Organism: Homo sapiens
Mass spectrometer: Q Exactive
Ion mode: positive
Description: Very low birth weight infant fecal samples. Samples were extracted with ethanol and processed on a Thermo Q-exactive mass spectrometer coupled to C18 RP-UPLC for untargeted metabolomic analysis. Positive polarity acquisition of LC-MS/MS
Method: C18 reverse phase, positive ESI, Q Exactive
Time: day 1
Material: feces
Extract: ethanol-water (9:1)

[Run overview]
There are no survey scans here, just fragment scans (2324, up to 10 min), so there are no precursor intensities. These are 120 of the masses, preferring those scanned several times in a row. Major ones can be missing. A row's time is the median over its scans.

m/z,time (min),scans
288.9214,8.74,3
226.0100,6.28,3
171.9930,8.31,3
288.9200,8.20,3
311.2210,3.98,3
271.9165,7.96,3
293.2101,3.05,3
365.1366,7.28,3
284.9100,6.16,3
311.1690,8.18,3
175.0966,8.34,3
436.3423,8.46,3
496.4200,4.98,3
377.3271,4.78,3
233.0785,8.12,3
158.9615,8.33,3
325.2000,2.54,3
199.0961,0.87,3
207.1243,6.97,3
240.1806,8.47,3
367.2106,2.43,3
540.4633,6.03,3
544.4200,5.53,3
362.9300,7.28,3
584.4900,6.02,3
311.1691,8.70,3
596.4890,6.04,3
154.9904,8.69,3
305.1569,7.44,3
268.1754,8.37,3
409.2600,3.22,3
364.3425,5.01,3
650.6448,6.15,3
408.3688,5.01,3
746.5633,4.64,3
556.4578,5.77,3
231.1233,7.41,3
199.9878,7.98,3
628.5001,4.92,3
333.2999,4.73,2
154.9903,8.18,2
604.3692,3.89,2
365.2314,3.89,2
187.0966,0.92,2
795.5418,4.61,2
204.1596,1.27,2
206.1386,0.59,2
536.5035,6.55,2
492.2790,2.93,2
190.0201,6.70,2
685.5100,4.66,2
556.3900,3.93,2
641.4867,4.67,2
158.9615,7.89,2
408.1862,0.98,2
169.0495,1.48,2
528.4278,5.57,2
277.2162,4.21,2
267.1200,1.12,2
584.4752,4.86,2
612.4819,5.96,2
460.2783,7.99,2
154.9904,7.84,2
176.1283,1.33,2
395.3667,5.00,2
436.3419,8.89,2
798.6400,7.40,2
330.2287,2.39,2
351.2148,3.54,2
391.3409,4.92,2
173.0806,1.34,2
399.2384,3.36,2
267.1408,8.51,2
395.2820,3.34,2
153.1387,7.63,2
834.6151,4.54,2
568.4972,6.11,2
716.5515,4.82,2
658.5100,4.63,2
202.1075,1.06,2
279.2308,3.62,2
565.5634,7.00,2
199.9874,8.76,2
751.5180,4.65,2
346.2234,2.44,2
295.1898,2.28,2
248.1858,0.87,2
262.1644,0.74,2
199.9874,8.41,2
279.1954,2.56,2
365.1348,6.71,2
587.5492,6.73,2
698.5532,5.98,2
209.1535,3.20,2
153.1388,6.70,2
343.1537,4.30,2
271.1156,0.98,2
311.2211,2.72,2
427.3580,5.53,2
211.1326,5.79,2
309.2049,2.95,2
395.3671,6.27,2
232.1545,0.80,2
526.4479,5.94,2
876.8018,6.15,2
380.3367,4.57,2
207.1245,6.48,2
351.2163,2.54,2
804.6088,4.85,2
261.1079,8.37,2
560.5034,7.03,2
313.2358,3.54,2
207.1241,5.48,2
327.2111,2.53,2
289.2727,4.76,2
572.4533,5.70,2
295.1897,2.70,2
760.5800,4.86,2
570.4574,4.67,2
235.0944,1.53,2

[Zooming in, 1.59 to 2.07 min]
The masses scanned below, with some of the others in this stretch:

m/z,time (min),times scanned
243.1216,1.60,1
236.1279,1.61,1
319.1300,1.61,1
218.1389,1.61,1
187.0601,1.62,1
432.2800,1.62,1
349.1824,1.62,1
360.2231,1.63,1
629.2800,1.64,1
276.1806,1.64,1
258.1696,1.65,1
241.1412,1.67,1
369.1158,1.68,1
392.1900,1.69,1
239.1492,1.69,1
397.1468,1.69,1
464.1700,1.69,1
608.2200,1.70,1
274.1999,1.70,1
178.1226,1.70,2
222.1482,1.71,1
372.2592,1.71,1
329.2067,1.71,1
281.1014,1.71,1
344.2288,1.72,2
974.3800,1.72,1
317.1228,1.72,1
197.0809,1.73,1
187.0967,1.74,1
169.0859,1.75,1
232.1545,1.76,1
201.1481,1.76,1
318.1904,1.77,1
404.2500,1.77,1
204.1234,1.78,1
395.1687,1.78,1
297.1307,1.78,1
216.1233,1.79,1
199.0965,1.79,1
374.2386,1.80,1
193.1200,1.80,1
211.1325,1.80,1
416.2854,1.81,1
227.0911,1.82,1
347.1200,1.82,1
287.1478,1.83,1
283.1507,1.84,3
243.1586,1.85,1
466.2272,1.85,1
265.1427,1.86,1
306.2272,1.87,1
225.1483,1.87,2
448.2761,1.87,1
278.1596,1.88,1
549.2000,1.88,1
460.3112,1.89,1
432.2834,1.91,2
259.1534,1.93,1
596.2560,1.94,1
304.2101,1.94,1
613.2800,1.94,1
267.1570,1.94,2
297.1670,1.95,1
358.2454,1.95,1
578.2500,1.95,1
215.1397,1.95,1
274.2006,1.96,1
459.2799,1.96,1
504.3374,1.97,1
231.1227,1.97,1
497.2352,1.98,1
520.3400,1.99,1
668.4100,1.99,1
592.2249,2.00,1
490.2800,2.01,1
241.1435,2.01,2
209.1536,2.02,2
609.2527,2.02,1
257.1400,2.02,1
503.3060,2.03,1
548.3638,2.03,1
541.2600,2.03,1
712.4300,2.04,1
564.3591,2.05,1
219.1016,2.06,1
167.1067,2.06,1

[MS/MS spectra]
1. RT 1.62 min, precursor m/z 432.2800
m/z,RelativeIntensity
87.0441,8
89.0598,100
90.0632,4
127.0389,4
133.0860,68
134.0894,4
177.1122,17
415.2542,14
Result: [M+NH4]+ of C18H38O10, probably Nonaethylene glycol, OCCOCCOCCOCCOCCOCCOCCOCCOCCO. Estimated probability 0.87. Class: Organooxygen compounds.
Fragment ions:
  87.0441: C4H7O2+
  89.0598: C4H9O2+ (piece *CCOCCO)
  127.0389: C6H7O3+
  133.0860: C6H13O3+ (piece *CCOCCOCCO)
  177.1122: C8H17O4+ (piece *CCOCCOCCOCCO)
  415.2542: C18H39O10+ (NH3 lost)
Ranked candidates for C18H38O10 [M+NH4]+:
  Nonaethylene glycol, OCCOCCOCCOCCOCCOCCOCCOCCOCCO: 87%
  none of these: 13%

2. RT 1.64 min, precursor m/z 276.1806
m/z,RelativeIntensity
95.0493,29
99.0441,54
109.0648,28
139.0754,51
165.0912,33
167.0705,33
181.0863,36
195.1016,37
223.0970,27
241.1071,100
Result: Composition C13H26NO5+; not identified further. Another ion of the same compound would help confirm this. Estimated probability 0.94.
Fragment ions:
  95.0493: C6H7O+
  99.0441: C5H7O2+
  109.0648: C7H9O+
  139.0754: C8H11O2+
  165.0912: C10H13O2+
  181.0863: C10H13O3+
  195.1016: C11H15O3+

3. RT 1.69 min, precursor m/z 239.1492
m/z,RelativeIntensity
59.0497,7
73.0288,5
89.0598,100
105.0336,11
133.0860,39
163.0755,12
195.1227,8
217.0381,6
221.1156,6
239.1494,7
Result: Likely pentaethylene glycol, OCCOCCOCCOCCOCCO or a close isomer (C10H22O6, [M+H]+). Estimated probability 0.71. Class: Organooxygen compounds.
Fragment ions:
  59.0497: C3H7O+
  73.0288: C3H5O2+
  89.0598: C4H9O2+
  105.0336: C7H5O+
  133.0860: C6H13O3+
  195.1227: C8H19O5+ (C2H4O lost)
  239.1494: C10H23O6+ precursor
Ranked candidates for C10H22O6 [M+H]+:
  pentaethylene glycol, OCCOCCOCCOCCOCCO: 44%
  none of these: 56%

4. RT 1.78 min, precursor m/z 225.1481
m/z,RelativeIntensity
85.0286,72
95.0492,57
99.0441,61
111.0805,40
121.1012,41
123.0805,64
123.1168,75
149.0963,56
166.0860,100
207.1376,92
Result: Likely formula C13H20O3 ([M+H]+, ion C13H21O3+). Estimated probability 0.88.
Fragment ions:
  85.0286: C4H5O2+
  95.0492: C6H7O+
  99.0441: C5H7O2+
  111.0805: C7H11O+
  123.0805: C8H11O+
  123.1168: C9H15+
  149.0963: C10H13O+ (C3H8O2 lost)
  207.1376: C13H19O2+ (H2O lost)

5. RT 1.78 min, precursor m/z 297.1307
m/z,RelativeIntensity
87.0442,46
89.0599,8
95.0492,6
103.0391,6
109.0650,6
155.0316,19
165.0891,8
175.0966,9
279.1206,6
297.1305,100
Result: Likely formula C13H22O6 ([M+Na]+, ion C13H22NaO6+). Estimated probability 0.74.
Fragment ions:
  87.0442: C4H7O2+
  89.0599: C4H9O2+
  95.0492: C6H7O+
  103.0391: C4H7O3+
  109.0650: C7H9O+
  155.0316: C5H8NaO4+
  165.0891: C8H14NaO2+
  175.0966: C8H15O4+
  279.1206: C13H20NaO5+ (H2O lost)
  297.1305: C13H22NaO6+ precursor

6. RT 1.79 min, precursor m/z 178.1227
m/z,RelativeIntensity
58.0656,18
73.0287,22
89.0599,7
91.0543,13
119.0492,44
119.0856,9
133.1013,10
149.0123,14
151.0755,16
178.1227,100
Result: Likely formula C11H15NO ([M+H]+, ion C11H16NO+). Estimated probability 0.86.
Fragment ions:
  58.0656: C3H8N+
  91.0543: C7H7+ (C4H9NO lost)
  119.0492: C8H7O+ (C3H9N lost)
  119.0856: C9H11+ (C2H5NO lost)
  133.1013: C10H13+ (CH3NO lost)
  178.1227: C11H16NO+ precursor
Ranked candidates for C11H15NO [M+H]+:
  NCC1c2occc2CCC12CC2: 14%
  NCC1c2ccoc2CCC12CC2: 7%
  none of these: 79%

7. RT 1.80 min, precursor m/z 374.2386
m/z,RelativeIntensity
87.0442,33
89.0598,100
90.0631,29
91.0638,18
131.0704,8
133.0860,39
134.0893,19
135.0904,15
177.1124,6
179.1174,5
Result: By mass alone: 89.0598 C4H9O2+, 87.0442 C4H7O2+. Commonly read as 89.0598 (polyethylene glycol unit), though other structures fit. Formula: undetermined. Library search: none.

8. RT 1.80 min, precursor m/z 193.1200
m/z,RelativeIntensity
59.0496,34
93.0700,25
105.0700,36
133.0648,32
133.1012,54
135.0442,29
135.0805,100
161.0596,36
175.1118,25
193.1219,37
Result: Likely formula C12H16O2 ([M+H]+, ion C12H17O2+). Estimated probability 0.71.
Fragment ions:
  59.0496: C3H7O+
  93.0700: C7H9+
  105.0700: C8H9+ (C4H8O2 lost)
  133.0648: C9H9O+ (C3H8O lost)
  133.1012: C10H13+ (C2H4O2 lost)
  135.0442: C8H7O2+ (C4H10 lost)
  135.0805: C9H11O+ (C3H6O lost)
  175.1118: C12H15O+ (H2O lost)
  193.1219: C12H17O2+ precursor

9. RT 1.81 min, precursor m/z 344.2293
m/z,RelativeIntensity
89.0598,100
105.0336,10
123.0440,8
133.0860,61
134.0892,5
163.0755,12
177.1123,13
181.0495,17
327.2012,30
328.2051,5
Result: Tentatively heptaethylene glycol, OCCOCCOCCOCCOCCOCCOCCO (C14H30O8, [M+NH4]+). Estimated probability 0.65.
Fragment ions:
  89.0598: C4H9O2+
  105.0336: C7H5O+
  123.0440: C7H7O2+
  133.0860: C6H13O3+
  163.0755: C10H11O2+
  177.1123: C8H17O4+
  327.2012: C14H31O8+ (NH3 lost)
Ranked candidates for C14H30O8 [M+NH4]+:
  heptaethylene glycol, OCCOCCOCCOCCOCCOCCOCCO: 65%
  none of these: 35%

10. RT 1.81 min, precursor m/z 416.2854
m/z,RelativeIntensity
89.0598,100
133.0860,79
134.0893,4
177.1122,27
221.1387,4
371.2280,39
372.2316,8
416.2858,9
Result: Likely formula C18H38O9 ([M+NH4]+, ion C18H42NO9+). Estimated probability 0.84. Class: Organooxygen compounds.
Fragment ions:
  89.0598: C4H9O2+
  133.0860: C6H13O3+
  177.1122: C8H17O4+
  221.1387: C10H21O5+
  371.2280: C16H35O9+ (C2H7N lost)
  416.2858: C18H42NO9+ precursor
Ranked candidates for C18H38O9 [M+NH4]+:
  3,6,9,12,15,18,21,24-octaoxahexacosan-1-ol, CCOCCOCCOCCOCCOCCOCCOCCOCCO: 41%
  none of these: 59%

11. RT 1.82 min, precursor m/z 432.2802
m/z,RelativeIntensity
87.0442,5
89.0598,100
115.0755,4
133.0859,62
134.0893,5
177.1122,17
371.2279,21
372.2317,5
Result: [M+NH4]+ of C18H38O10, probably Nonaethylene glycol, OCCOCCOCCOCCOCCOCCOCCOCCOCCO. Estimated probability 0.87. Class: Organooxygen compounds.
Fragment ions:
  87.0442: C4H7O2+
  89.0598: C4H9O2+ (piece *CCOCCO)
  115.0755: C6H11O2+
  133.0859: C6H13O3+ (piece *CCOCCOCCO)
  177.1122: C8H17O4+ (piece *CCOCCOCCOCCO)
  371.2279: C16H35O9+ (piece *OCCOCCOCCOCCOCCOCCOCCOCCO)
Ranked candidates for C18H38O10 [M+NH4]+:
  Nonaethylene glycol, OCCOCCOCCOCCOCCOCCOCCOCCOCCO: 87%
  none of these: 13%

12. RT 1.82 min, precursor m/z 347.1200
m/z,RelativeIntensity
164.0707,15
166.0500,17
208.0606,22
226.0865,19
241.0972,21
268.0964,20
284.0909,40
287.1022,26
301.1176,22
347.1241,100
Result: Formula: undetermined. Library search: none.

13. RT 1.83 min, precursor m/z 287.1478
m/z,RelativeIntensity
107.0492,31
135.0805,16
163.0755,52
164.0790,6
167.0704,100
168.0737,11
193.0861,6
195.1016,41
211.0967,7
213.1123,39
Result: Likely formula C14H22O6 ([M+H]+, ion C14H23O6+). Estimated probability 0.87.
Fragment ions:
  107.0492: C7H7O+
  135.0805: C9H11O+
  167.0704: C9H11O3+
  193.0861: C11H13O3+
  195.1016: C11H15O3+ (C3H8O3 lost)
  211.0967: C11H15O4+ (C3H8O2 lost)
  213.1123: C11H17O4+ (C3H6O2 lost)
Ranked candidates for C14H22O6 [M+H]+:
  COc1cc(CCCO)cc(OC)c1OC(CO)CO: 14%
  none of these: 86%

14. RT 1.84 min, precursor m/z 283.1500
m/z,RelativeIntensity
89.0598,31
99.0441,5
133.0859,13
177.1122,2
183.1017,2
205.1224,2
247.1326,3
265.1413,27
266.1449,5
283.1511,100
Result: Ion formula probably C13H24NaO5+. This scan alone may not settle the call. Estimated probability 0.67.
Fragment ions:
  89.0598: C4H9O2+
  99.0441: C5H7O2+
  133.0859: C6H13O3+
  177.1122: C8H17O4+
  183.1017: C10H15O3+
  205.1224: C13H17O2+
  265.1413: C13H22NaO4+ (H2O lost)
  283.1511: C13H24NaO5+ precursor

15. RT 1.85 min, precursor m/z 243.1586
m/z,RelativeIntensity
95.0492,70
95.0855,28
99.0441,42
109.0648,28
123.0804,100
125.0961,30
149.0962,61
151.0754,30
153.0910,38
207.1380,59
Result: Mass differences fit 2 H2O to 207.1380. By mass alone: 95.0855 C7H11+. Formula: undetermined. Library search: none.

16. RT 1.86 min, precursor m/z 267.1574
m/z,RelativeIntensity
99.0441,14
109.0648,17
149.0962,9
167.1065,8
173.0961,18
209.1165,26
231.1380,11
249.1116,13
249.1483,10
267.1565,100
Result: Mass differences fit H2O to 249.1483. Candidate ion formulas, none certain: C15H23O4+ 0.70. Assuming C15H23O4+: assigned product ions: 249.1483 C15H21O3+, 231.1380 C15H19O2+, 209.1165 C12H17O3+, 173.0961 C12H13O+, 167.1065 C10H15O2+, 149.0962 C10H13O+, 109.0648 C7H9O+, 99.0441 C5H7O2+. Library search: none.

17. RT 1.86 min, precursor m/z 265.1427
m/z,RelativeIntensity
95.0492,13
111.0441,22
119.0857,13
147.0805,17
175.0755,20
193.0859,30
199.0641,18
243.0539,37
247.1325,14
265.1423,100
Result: Composition C15H21O4+; not identified further. This scan alone may not settle the call. Estimated probability 0.97.
Fragment ions:
  95.0492: C6H7O+
  111.0441: C6H7O2+
  119.0857: C9H11+
  147.0805: C10H11O+
  175.0755: C11H11O2+ (C4H10O2 lost)
  193.0859: C11H13O3+ (C4H8O lost)
  247.1325: C15H19O3+ (H2O lost)
  265.1423: C15H21O4+ precursor

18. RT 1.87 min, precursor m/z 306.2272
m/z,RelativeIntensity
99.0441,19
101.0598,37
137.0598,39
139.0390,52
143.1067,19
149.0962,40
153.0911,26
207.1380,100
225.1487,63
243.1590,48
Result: Likely formula C15H28O5 ([M+NH4]+, ion C15H32NO5+). This scan alone may not settle the call. Estimated probability 0.73.
Fragment ions:
  99.0441: C5H7O2+
  101.0598: C5H9O2+
  137.0598: C8H9O2+
  139.0390: C7H7O3+
  143.1067: C8H15O2+
  149.0962: C10H13O+
  153.0911: C9H13O2+
  207.1380: C13H19O2+
  225.1487: C13H21O3+
  243.1590: C13H23O4+

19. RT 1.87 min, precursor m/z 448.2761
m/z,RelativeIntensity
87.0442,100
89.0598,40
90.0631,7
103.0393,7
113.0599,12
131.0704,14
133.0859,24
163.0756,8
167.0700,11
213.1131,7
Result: Ion formula probably C18H42NO11+. Another ion of the same compound would help confirm this. Estimated probability 0.68.
Fragment ions:
  87.0442: C4H7O2+
  89.0598: C4H9O2+
  103.0393: C4H7O3+
  113.0599: C6H9O2+
  131.0704: C6H11O3+
  133.0859: C6H13O3+
  163.0756: C10H11O2+
  167.0700: C9H11O3+
  213.1131: C11H17O4+

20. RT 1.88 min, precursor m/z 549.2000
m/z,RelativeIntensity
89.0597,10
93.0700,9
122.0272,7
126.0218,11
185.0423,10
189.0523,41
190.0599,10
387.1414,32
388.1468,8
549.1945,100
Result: By mass alone: 93.0700 C7H9+, 89.0597 C4H9O2+. Commonly read as 89.0597 (polyethylene glycol unit), though other structures fit. Formula: undetermined. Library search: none.

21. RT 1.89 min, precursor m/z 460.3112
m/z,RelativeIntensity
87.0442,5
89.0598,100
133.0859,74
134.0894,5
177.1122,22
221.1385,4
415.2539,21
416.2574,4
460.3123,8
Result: Tentatively PEG-10EO, CCOCCOCCOCCOCCOCCOCCOCCOCCOCCO (C20H42O10, [M+NH4]+). Estimated probability 0.55. Class: Organooxygen compounds.
Fragment ions:
  87.0442: C4H7O2+
  89.0598: C4H9O2+
  133.0859: C6H13O3+
  177.1122: C8H17O4+
  221.1385: C10H21O5+
  415.2539: C18H39O10+ (C2H7N lost)
  460.3123: C20H46NO10+ precursor
Ranked candidates for C20H42O10 [M+NH4]+:
  PEG-10EO, CCOCCOCCOCCOCCOCCOCCOCCOCCOCCO: 55%
  none of these: 45%

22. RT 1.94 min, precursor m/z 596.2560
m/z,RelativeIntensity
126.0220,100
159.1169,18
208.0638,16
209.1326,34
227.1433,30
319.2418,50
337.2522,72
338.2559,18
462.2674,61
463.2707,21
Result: [M+H]+ of C26H45NO10S2; a weak lead is 3-Sulfocholyltaurine, CC(CCC(=O)NCCS(=O)(=O)O)C1CCC2C3C(O)CC4CC(OS(=O)(=O)O)CCC4(C)C3CC(O)C12C or something close to it. Estimated probability 0.52. Class: Steroids and steroid derivatives.
Fragment ions:
  126.0220: C2H8NO3S+
  159.1169: C12H15+
  208.0638: C7H14NO4S+
  209.1326: C16H17+
  227.1433: C16H19O+
  319.2418: C24H31+
  337.2522: C24H33O+
  462.2674: C22H40NO9+
Ranked candidates for C26H45NO10S2 [M+H]+:
  3-Sulfocholyltaurine, CC(CCC(=O)NCCS(=O)(=O)O)C1CCC2C3C(O)CC4CC(OS(=O)(=O)O)CCC4(C)C3CC(O)C12C: 31%
  CC(CCC(=O)NCCS(=O)(=O)O)C1CCC2C3C(OS(=O)(=O)O)CC4CC(O)CCC4(C)C3CC(O)C12C: 12%
  CC(CCC(=O)NCCS(=O)(=O)O)C1CCC2C3C(OS(=O)(=O)O)C(O)C4CC(O)CCC4(C)C3CCC12C: 4%
  none of these: 53%

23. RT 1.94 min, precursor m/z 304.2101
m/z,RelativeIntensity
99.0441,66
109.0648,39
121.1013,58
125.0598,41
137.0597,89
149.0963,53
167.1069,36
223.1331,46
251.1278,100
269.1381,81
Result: Formula: undetermined. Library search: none.

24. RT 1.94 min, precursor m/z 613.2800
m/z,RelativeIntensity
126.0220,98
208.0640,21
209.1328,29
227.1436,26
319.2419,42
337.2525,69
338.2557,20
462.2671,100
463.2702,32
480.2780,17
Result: Appears at about the same time as scan 22, and together they fit one molecule, C26H45NO10S2, as [M+H]+ there and [M+NH4]+ here. That would make the ion C26H49N2O10S2+.
Fragment ions:
  126.0220: C2H8NO3S+
  208.0640: C7H14NO4S+
  227.1436: C16H19O+
  462.2671: C22H40NO9+
  480.2780: C22H42NO10+
Ranked candidates for C26H45NO10S2 [M+NH4]+:
  CC(CCC(=O)NCCS(=O)(=O)O)C1CCC2C3C(OS(=O)(=O)O)C(O)C4CC(O)CCC4(C)C3CCC12C: 14%
  none of these: 86%

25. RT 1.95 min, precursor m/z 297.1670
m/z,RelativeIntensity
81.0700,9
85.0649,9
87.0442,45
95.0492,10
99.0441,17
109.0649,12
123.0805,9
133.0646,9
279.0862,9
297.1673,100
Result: Likely formula C14H26O5 ([M+Na]+, ion C14H26NaO5+). This scan alone may not settle the call. Estimated probability 0.78.
Fragment ions:
  81.0700: C6H9+
  85.0649: C5H9O+
  87.0442: C4H7O2+
  95.0492: C6H7O+
  99.0441: C5H7O2+
  109.0649: C7H9O+
  123.0805: C8H11O+
  133.0646: C9H9O+
  297.1673: C14H26NaO5+ precursor

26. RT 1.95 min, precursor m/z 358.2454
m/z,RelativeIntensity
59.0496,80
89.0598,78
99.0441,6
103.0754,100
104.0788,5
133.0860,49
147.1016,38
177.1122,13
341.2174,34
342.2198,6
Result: [M+NH4]+ of C15H32O8, probably COCCOCCOCCOCCOCCOCCOCCO. Estimated probability 0.77. Class: Organooxygen compounds.
Fragment ions:
  59.0496: C3H7O+
  89.0598: C4H9O2+
  99.0441: C5H7O2+
  103.0754: C5H11O2+ (piece *CCOCCOC)
  133.0860: C6H13O3+
  147.1016: C7H15O3+ (piece *CCOCCOCCOC)
  177.1122: C8H17O4+
  341.2174: C15H33O8+ (NH3 lost)
Ranked candidates for C15H32O8 [M+NH4]+:
  COCCOCCOCCOCCOCCOCCOCCO: 77%
  none of these: 23%

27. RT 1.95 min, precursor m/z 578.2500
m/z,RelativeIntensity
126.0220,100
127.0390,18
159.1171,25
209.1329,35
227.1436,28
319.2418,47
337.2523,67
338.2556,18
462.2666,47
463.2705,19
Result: Appears at about the same time as scan 22, and the two masses fit one molecule, C26H45NO10S2, as [M+H]+ there and [M+H-H2O]+ here. Without that clue: By mass alone: 159.1171 C12H15+. Formula: undetermined. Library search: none.

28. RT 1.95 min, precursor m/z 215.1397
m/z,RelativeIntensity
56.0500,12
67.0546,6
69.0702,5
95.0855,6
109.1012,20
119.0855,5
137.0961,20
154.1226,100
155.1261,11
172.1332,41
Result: [M+H]+ of C10H18N2O3, probably Dethiobiotin, CC1NC(=O)NC1CCCCCC(=O)O. Estimated probability 0.78.
Fragment ions:
  56.0500: C3H6N+
  67.0546: C5H7+
  69.0702: C5H9+
  95.0855: C7H11+
  109.1012: C8H13+
  119.0855: C9H11+
  137.0961: C9H13O+ (CH6N2O2 lost)
  154.1226: C9H16NO+ (CH3NO2 lost)
  172.1332: C9H18NO2+ (HNCO lost)
Ranked candidates for C10H18N2O3 [M+H]+:
  Dethiobiotin, CC1NC(=O)NC1CCCCCC(=O)O: 78%
  none of these: 22%

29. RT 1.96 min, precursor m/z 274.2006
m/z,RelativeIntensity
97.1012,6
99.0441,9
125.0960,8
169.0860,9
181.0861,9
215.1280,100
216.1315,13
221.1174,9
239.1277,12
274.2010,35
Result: Likely formula C14H28NO4 ([M]+, ion C14H28NO4+). Estimated probability 0.84.
Fragment ions:
  97.1012: C7H13+
  99.0441: C5H7O2+
  125.0960: C8H13O+
  215.1280: C11H19O4+ (C3H9N lost)
  274.2010: C14H28NO4+ precursor
Ranked candidates for C14H28NO4 [M]+:
  2-(8-carboxyoctanoyloxy)ethyl-trimethylazanium, C[N+](C)(C)CCOC(=O)CCCCCCCC(=O)O (in silico): 11%
  none of these: 89%

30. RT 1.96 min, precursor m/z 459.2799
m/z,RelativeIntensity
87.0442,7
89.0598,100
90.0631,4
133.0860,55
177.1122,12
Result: [M+H]+ of C20H42O11, probably decaethylene glycol, OCCOCCOCCOCCOCCOCCOCCOCCOCCOCCO. Estimated probability 0.78. Class: Organooxygen compounds.
Fragment ions:
  87.0442: C4H7O2+
  89.0598: C4H9O2+ (piece *CCOCCO)
  133.0860: C6H13O3+ (piece *CCOCCOCCO)
  177.1122: C8H17O4+ (piece *CCOCCOCCOCCO)
Ranked candidates for C20H42O11 [M+H]+:
  decaethylene glycol, OCCOCCOCCOCCOCCOCCOCCOCCOCCOCCO: 78%
  none of these: 22%

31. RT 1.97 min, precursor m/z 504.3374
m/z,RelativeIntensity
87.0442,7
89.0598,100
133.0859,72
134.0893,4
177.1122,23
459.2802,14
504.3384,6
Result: Tentatively CCOCCOCCOCCOCCOCCOCCOCCOCCOCCOCCO (C22H46O11, [M+NH4]+). Estimated probability 0.64. Class: Organooxygen compounds.
Fragment ions:
  87.0442: C4H7O2+
  89.0598: C4H9O2+
  133.0859: C6H13O3+
  177.1122: C8H17O4+
  459.2802: C20H43O11+ (C2H7N lost)
  504.3384: C22H50NO11+ precursor
Ranked candidates for C22H46O11 [M+NH4]+:
  CCOCCOCCOCCOCCOCCOCCOCCOCCOCCOCCO: 64%
  OCCOCCOCCOCCOCCCCOCCOCCOCCOCCOCCO: 3%
  none of these: 33%

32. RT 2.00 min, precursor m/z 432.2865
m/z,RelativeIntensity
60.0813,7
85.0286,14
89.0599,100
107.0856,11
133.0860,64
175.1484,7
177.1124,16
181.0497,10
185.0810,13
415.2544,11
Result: By mass alone: 107.0856 C8H11+, 89.0599 C4H9O2+, 85.0286 C4H5O2+, 60.0813 C3H10N+. Commonly read as 89.0599 (polyethylene glycol unit), though other structures fit. Candidate ion formulas, none certain: C22H43NO5P+ 0.14. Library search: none.

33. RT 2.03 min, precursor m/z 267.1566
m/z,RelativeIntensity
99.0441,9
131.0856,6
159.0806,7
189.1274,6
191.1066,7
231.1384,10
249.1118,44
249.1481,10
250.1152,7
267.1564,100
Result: Ion formula probably C13H24NaO4+. This scan alone may not settle the call.

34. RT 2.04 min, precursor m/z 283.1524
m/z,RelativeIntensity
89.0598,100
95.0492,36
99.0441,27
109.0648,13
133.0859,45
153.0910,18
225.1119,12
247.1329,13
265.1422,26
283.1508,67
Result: Mass differences fit H2O to 265.1422. Candidate ion formulas, none certain: C15H23O5+ 0.86. Assuming C15H23O5+: assigned product ions: 265.1422 C15H21O4+, 247.1329 C15H19O3+, 225.1119 C12H17O4+, 153.0910 C9H13O2+, 133.0859 C6H13O3+, 109.0648 C7H9O+, 99.0441 C5H7O2+, 95.0492 C6H7O+, 89.0598 C4H9O2+. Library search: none. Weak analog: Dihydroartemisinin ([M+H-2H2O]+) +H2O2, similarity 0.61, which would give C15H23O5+.

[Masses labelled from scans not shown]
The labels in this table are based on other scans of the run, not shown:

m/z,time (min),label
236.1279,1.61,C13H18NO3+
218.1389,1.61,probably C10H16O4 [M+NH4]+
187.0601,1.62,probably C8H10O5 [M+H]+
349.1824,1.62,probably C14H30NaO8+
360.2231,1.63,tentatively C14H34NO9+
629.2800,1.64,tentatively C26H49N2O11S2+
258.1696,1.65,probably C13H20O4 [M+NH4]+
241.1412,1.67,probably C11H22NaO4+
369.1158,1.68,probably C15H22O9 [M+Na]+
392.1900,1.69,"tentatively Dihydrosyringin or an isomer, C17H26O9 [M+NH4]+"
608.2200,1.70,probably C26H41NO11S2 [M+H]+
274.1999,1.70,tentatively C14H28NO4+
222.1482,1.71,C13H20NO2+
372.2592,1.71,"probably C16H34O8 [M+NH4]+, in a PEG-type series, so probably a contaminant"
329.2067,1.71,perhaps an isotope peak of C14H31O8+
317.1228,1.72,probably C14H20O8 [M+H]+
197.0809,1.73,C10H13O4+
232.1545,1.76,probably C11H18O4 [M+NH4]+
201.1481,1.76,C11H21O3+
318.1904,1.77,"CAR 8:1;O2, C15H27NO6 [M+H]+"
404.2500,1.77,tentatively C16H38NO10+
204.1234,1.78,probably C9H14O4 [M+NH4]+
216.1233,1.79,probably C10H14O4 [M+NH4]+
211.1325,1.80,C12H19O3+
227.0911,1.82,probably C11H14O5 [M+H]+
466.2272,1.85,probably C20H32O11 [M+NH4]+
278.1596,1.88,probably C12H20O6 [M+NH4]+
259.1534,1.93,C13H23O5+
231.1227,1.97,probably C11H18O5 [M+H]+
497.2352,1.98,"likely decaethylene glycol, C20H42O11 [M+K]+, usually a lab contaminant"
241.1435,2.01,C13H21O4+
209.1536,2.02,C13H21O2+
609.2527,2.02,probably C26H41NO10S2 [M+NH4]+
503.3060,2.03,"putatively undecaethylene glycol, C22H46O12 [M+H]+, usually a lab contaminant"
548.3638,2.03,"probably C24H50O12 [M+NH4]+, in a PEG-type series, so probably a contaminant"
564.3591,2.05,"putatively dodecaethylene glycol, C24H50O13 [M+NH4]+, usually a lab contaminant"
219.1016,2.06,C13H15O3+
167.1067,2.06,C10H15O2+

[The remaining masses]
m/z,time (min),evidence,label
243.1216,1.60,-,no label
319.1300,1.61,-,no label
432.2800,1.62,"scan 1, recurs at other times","likely Nonaethylene glycol, C18H38O10 [M+NH4]+, usually a lab contaminant (perhaps background, or a peak's tail)"
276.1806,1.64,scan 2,probably C13H26NO5+
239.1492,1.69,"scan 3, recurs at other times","likely pentaethylene glycol or an isomer, C10H22O6 [M+H]+, usually a lab contaminant (perhaps background, or a peak's tail)"
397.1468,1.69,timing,probably [M+Na]+ of the molecule that gives 392.1900 (tentatively Dihydrosyringin or an isomer)
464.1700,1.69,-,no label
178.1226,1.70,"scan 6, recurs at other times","probably C11H15NO [M+H]+ (perhaps background, or a peak's tail)"
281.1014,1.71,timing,probably [M+H-2H2O]+ of the molecule that gives 317.1228 (C14H20O8)
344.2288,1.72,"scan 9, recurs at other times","tentatively heptaethylene glycol, C14H30O8 [M+NH4]+, usually a lab contaminant (perhaps background, or a peak's tail)"
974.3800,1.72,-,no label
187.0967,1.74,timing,probably [M+H]+ of the molecule that gives 204.1234 (C9H14O4)
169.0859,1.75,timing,probably [M+H-H2O]+ of the molecule that gives 204.1234 (C9H14O4)
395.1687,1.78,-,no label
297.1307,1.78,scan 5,probably C13H22O6 [M+Na]+
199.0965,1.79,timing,probably [M+H]+ of the molecule that gives 216.1233 (C10H14O4)
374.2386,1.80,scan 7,no label
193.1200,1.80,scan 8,probably C12H16O2 [M+H]+
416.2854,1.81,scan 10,"probably C18H38O9 [M+NH4]+, in a PEG-type series, so probably a contaminant"
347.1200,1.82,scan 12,no label
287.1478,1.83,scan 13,probably C14H22O6 [M+H]+
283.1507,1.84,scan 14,tentatively C13H24NaO5+
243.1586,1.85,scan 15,no label
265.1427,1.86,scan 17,probably C15H21O4+
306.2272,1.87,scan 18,probably C15H28O5 [M+NH4]+
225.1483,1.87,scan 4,probably C13H20O3 [M+H]+
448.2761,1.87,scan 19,tentatively C18H42NO11+
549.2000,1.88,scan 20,no label
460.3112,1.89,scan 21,"tentatively PEG-10EO, C20H42O10 [M+NH4]+, usually a lab contaminant"
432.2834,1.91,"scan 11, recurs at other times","likely Nonaethylene glycol, C18H38O10 [M+NH4]+, usually a lab contaminant (perhaps background, or a peak's tail)"
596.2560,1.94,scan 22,"tentatively 3-Sulfocholyltaurine or an isomer, C26H45NO10S2 [M+H]+"
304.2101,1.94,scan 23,no label
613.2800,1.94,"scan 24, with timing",probably [M+NH4]+ of the molecule that gives 596.2560 (tentatively 3-Sulfocholyltaurine or an isomer)
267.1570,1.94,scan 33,tentatively C13H24NaO4+
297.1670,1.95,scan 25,probably C14H26O5 [M+Na]+
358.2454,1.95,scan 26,"likely COCCOCCOCCOCCOCCOCCOCCO, C15H32O8 [M+NH4]+, usually a lab contaminant"
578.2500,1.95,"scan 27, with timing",probably [M+H-H2O]+ of the molecule that gives 596.2560 (tentatively 3-Sulfocholyltaurine or an isomer)
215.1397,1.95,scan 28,"likely Dethiobiotin, C10H18N2O3 [M+H]+"
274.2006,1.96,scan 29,probably C14H28NO4 [M]+
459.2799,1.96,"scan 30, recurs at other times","likely decaethylene glycol, C20H42O11 [M+H]+, usually a lab contaminant (perhaps background, or a peak's tail)"
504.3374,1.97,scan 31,"tentatively CCOCCOCCOCCOCCOCCOCCOCCOCCOCCOCCO, C22H46O11 [M+NH4]+, usually a lab contaminant"
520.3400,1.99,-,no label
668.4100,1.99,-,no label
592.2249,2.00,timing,probably [M+H]+ of the molecule that gives 609.2527 (C26H41NO10S2)
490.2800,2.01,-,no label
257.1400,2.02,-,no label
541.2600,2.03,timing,"probably [M+K]+ of the molecule that gives 503.3060 (putatively undecaethylene glycol), usually a lab contaminant"
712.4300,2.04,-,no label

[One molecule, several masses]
- At 1.69 min, 2 masses probably come from one molecule, tentatively Dihydrosyringin or an isomer (C17H26O9): 392.1900 [M+NH4]+ and 397.1468 [M+Na]+.
- At 1.72 min, 2 masses probably come from one molecule, C14H20O8: 317.1228 [M+H]+ and 281.1014 [M+H-2H2O]+.
- At 1.78 min, 3 masses probably come from one molecule, C9H14O4: 204.1234 [M+NH4]+, 187.0967 [M+H]+ and 169.0859 [M+H-H2O]+.
- At 1.79 min, 2 masses probably come from one molecule, C10H14O4: 216.1233 [M+NH4]+ and 199.0965 [M+H]+.
- At 1.94 min, 3 masses probably come from one molecule, tentatively 3-Sulfocholyltaurine or an isomer (C26H45NO10S2): 596.2560 [M+H]+, 613.2800 [M+NH4]+ and 578.2500 [M+H-H2O]+.
- At 2.02 min, 2 masses probably come from one molecule, C26H41NO10S2: 609.2527 [M+NH4]+ and 592.2249 [M+H]+.
- At 2.03 min, 2 masses probably come from one molecule, putatively undecaethylene glycol (C22H46O12), usually a lab contaminant: 503.3060 [M+H]+ and 541.2600 [M+K]+.